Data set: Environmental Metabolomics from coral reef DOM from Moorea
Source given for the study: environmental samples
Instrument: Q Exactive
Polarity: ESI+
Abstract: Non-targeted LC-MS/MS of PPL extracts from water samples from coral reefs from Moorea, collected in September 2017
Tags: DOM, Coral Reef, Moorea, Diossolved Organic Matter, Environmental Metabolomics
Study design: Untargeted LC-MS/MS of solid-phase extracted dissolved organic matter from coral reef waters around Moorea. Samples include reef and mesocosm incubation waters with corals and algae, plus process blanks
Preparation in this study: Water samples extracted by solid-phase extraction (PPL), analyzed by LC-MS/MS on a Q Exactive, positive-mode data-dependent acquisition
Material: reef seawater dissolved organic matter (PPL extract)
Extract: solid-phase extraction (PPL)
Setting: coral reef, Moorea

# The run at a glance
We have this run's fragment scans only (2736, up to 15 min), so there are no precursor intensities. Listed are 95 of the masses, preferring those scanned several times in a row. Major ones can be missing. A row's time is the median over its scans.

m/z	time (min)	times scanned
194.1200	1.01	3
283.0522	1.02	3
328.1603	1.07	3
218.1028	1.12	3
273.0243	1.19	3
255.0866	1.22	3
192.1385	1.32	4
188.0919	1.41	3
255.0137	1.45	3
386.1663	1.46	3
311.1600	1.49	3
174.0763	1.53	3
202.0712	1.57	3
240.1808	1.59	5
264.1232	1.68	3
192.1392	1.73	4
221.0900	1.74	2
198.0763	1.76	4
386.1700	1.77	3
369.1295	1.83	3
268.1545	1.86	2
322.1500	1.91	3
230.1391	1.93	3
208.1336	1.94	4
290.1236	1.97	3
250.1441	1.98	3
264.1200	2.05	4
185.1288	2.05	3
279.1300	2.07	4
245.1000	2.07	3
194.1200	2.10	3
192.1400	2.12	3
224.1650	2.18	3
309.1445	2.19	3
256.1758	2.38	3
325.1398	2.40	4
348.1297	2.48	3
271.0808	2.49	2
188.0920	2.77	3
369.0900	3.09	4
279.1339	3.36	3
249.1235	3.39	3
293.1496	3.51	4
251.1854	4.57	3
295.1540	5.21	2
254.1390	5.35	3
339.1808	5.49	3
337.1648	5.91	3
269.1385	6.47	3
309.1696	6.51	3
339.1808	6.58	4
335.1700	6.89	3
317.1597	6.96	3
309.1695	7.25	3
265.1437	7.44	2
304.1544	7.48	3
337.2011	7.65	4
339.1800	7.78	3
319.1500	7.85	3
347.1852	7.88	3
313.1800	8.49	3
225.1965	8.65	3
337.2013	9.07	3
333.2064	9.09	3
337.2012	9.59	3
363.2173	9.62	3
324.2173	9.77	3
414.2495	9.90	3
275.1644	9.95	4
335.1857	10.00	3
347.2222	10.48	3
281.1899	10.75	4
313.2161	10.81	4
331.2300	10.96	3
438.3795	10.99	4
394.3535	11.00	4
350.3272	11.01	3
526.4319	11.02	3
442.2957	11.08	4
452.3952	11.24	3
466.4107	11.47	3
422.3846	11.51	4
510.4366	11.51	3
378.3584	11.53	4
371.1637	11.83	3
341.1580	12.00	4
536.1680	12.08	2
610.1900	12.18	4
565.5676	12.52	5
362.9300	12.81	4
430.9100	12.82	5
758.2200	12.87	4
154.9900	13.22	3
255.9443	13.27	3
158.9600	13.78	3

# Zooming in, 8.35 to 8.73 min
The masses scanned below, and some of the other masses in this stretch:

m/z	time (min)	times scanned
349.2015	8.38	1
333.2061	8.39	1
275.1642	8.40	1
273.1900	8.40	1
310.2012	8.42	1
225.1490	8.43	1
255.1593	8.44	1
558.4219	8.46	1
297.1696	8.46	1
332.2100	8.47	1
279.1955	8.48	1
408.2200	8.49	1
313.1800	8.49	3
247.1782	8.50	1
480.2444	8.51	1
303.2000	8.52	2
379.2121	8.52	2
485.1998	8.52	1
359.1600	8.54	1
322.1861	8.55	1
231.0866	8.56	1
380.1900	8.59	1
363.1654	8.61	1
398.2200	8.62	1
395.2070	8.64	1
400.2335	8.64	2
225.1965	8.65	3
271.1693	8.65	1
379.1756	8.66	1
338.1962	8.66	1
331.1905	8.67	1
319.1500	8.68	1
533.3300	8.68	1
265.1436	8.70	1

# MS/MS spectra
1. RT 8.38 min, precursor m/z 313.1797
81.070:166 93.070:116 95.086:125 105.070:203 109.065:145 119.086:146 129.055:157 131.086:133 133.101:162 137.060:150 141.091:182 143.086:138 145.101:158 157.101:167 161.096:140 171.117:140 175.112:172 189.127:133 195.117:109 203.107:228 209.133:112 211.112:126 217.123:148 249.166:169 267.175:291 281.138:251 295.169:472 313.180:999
Composition C20H25O3+; not identified further. (p = 1.00)

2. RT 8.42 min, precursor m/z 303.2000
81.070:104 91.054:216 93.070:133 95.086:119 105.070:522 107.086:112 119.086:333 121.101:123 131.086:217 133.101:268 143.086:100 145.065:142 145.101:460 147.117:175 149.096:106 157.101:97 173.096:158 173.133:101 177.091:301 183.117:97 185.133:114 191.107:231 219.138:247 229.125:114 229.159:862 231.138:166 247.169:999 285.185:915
Likely calcium adduct ion: CaC18H31O+. (p = 0.53)

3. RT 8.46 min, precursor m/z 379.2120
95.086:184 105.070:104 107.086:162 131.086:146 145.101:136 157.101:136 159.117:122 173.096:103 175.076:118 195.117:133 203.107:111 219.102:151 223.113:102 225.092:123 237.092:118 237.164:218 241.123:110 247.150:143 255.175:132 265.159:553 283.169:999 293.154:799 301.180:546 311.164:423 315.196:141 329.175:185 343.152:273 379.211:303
Ion C21H31O6+, likely [M+H]+ of C21H30O6; structure open. (p = 0.87)

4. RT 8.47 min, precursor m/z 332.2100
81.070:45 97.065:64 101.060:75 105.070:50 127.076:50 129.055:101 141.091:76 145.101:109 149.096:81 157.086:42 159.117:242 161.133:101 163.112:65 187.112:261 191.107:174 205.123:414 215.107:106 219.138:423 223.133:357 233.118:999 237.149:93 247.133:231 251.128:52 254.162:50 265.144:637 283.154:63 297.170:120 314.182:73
Small ions: 161.133 C12H17+, 159.117 C12H15+, 141.091 C8H13O2+, 129.055 C6H9O3+, 101.060 C5H9O2+.

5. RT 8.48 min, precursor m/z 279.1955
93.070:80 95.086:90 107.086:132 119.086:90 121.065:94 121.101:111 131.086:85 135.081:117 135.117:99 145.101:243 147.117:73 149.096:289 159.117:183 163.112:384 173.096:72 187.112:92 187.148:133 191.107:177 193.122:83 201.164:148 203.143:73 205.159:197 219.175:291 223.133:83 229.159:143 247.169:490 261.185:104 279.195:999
Composition C17H27O3+; not identified further. (p = 1.00)

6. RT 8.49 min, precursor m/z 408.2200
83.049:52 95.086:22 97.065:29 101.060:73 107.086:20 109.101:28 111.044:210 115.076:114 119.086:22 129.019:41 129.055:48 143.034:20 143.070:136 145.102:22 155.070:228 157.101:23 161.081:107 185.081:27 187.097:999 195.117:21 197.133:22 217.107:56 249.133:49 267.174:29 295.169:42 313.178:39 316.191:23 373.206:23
Formula candidates: C22H34NO4S+, score 0.25. Small ions: 161.081 C7H13O4+, 155.070 C8H11O3+, 143.070 C7H11O3+, 115.076 C6H11O2+, 111.044 C6H7O2+.

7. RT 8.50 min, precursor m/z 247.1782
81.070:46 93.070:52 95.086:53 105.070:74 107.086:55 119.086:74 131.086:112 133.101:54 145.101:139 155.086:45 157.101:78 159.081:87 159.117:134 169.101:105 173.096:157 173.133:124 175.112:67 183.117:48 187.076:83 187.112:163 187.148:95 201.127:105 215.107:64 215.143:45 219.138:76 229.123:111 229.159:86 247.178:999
Ion formula probably C13H24N2NaO+. This ion alone may not settle the call.

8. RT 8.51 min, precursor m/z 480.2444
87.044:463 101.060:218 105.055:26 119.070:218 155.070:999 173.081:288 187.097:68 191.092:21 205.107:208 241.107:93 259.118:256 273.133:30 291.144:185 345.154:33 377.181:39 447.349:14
Ion C21H38NO11+, likely [M+NH4]+ of C21H34O11; structure open. (p = 0.99). Likely class: Carboxylic acids and derivatives.
Chance of each structure for C21H34O11 [M+NH4]+: COC(=O)CC(C)OC(=O)CC(C)OC(=O)CC(C)OC(=O)CC(C)OC(=O)CC(C)O (in silico), p=0.18; not listed, p=0.82

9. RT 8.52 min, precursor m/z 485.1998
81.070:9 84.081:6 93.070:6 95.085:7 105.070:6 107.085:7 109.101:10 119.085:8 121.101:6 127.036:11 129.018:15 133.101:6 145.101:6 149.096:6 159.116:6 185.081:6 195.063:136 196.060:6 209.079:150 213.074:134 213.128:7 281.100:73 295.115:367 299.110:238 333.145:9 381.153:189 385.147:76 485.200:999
Elutes with scan 8, and the two masses fit one molecule, C21H34O11, as [M+NH4]+ there and [M+Na]+ here. That would make the ion C21H34NaO11+.
Chance of each structure for C21H34O11 [M+Na]+: COC(=O)CC(C)OC(=O)CC(C)OC(=O)CC(C)OC(=O)CC(C)OC(=O)CC(C)O (in silico), p=0.23; not listed, p=0.77

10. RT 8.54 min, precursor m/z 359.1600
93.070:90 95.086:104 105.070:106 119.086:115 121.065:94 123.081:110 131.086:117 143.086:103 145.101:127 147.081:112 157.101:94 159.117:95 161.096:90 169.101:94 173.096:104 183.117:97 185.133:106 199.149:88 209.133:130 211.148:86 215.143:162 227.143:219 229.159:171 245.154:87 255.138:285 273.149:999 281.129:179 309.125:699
Formula candidates: C19H23N2O5+, score 0.50. Small ions: 143.086 C11H11+, 123.081 C8H11O+, 119.086 C9H11+, 105.070 C8H9+, 95.086 C7H11+.

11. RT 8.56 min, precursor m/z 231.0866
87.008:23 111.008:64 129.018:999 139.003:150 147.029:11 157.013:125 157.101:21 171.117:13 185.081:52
Composition C10H15O6+; not identified further. (p = 1.00) Likely class: Carboxylic acids and derivatives.

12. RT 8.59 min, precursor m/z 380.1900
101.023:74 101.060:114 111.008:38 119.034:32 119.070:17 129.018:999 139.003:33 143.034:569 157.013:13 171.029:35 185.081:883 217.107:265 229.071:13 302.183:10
Ion C16H30NO9+, likely [M+NH4]+ of C16H26O9; structure open. (p = 1.00) Likely class: Carboxylic acids and derivatives.

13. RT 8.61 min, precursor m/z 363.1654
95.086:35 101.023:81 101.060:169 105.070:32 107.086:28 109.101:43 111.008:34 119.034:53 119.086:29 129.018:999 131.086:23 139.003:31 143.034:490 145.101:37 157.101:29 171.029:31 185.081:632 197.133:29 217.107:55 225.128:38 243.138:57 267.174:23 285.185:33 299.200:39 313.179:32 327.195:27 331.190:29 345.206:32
[M+H]+ of C16H26O9; a weak lead is CCCCOC(=O)OC(=O)CC(O)(CC(=O)OC)C(=O)OCCCC or something close to it. (p = 0.52) Likely class: Carboxylic acids and derivatives.

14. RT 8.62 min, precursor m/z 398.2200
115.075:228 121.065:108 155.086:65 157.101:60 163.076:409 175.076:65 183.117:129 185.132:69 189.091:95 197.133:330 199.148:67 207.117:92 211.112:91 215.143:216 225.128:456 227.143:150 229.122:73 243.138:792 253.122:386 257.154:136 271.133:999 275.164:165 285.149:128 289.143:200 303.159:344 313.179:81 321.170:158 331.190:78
Likely calcium adduct ion: CaC16H38O8+. (p = 0.59)

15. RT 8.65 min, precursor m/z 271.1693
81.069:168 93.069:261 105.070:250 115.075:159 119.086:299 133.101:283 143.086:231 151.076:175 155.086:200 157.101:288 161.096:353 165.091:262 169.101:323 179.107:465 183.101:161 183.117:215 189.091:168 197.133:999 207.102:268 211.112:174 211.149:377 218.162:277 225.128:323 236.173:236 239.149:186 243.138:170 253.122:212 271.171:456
Composition C18H23O2+; not identified further. This scan alone may not settle the call. (p = 0.98)

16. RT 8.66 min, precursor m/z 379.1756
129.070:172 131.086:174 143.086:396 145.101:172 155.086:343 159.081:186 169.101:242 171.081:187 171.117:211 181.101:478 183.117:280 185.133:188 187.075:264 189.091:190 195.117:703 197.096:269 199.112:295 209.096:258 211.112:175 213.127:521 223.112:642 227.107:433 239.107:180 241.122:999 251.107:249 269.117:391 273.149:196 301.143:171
Ion C20H27O7+, likely [M+H]+ of C20H26O7; structure open. (p = 0.90).
Chance of each structure for C20H26O7 [M+H]+: COC(=O)CC1OC(=O)C=C2C3(C)CCCC(C)(C(C)=O)C3C(O)C3OC213, p=0.16; not listed, p=0.84

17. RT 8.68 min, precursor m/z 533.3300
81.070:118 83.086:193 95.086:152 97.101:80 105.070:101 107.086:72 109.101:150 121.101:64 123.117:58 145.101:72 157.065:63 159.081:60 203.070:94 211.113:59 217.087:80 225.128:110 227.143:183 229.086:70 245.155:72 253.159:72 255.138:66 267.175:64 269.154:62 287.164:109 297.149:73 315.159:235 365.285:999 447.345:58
Formula candidates: C31H49O5S+, score 0.46. Small ions: 109.101 C8H13+, 105.070 C8H9+, 95.086 C7H11+, 83.086 C6H11+, 81.070 C6H9+.

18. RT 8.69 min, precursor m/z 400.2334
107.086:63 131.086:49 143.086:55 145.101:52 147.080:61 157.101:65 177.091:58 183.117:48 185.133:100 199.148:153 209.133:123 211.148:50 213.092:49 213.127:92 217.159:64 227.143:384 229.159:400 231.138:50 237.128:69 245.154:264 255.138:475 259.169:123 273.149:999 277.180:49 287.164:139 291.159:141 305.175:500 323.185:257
Ion C20H34NO7+, likely [M+NH4]+ of C20H30O7; structure open. (p = 1.00)

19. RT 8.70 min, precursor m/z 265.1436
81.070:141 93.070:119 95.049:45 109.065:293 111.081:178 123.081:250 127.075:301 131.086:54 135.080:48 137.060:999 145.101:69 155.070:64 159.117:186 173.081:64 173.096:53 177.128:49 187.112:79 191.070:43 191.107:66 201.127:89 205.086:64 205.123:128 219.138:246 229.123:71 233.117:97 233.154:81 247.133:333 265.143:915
Composition C15H21O4+; not identified further. (p = 1.00)

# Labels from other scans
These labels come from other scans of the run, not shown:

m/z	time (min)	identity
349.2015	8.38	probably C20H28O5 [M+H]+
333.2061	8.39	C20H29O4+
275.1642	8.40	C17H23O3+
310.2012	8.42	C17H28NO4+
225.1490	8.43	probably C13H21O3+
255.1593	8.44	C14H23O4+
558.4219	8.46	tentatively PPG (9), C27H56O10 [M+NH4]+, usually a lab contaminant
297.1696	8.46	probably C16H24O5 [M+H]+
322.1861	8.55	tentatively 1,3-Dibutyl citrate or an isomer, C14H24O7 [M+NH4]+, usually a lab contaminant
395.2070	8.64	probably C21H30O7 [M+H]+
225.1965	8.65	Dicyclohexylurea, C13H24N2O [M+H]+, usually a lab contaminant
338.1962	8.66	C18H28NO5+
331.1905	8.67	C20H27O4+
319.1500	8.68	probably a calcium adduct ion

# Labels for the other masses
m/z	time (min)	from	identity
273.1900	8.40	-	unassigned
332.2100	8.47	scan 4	unassigned
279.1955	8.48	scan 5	C17H27O3+
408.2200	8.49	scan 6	unassigned
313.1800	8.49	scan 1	C20H25O3+
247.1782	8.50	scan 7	tentatively C13H24N2NaO+
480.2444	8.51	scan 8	probably C21H34O11 [M+NH4]+
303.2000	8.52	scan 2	probably a calcium adduct ion
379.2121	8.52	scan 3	probably C21H30O6 [M+H]+
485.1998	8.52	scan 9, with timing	probably [M+Na]+ of the molecule that gives 480.2444 (C21H34O11)
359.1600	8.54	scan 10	unassigned
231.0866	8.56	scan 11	C10H15O6+
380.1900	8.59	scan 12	probably C16H26O9 [M+NH4]+
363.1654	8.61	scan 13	tentatively CCCCOC(=O)OC(=O)CC(O)(CC(=O)OC)C(=O)OCCCC or an isomer, C16H26O9 [M+H]+
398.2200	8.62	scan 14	probably a calcium adduct ion
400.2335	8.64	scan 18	probably C20H30O7 [M+NH4]+
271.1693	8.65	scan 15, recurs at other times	probably C18H23O2+ (perhaps background, or a peak's tail)
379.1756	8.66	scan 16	probably C20H26O7 [M+H]+
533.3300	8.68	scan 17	unassigned
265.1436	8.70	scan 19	C15H21O4+

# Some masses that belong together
- At 8.51 min, 2 masses probably come from one molecule, C21H34O11: 480.2444 [M+NH4]+ and 485.1998 [M+Na]+.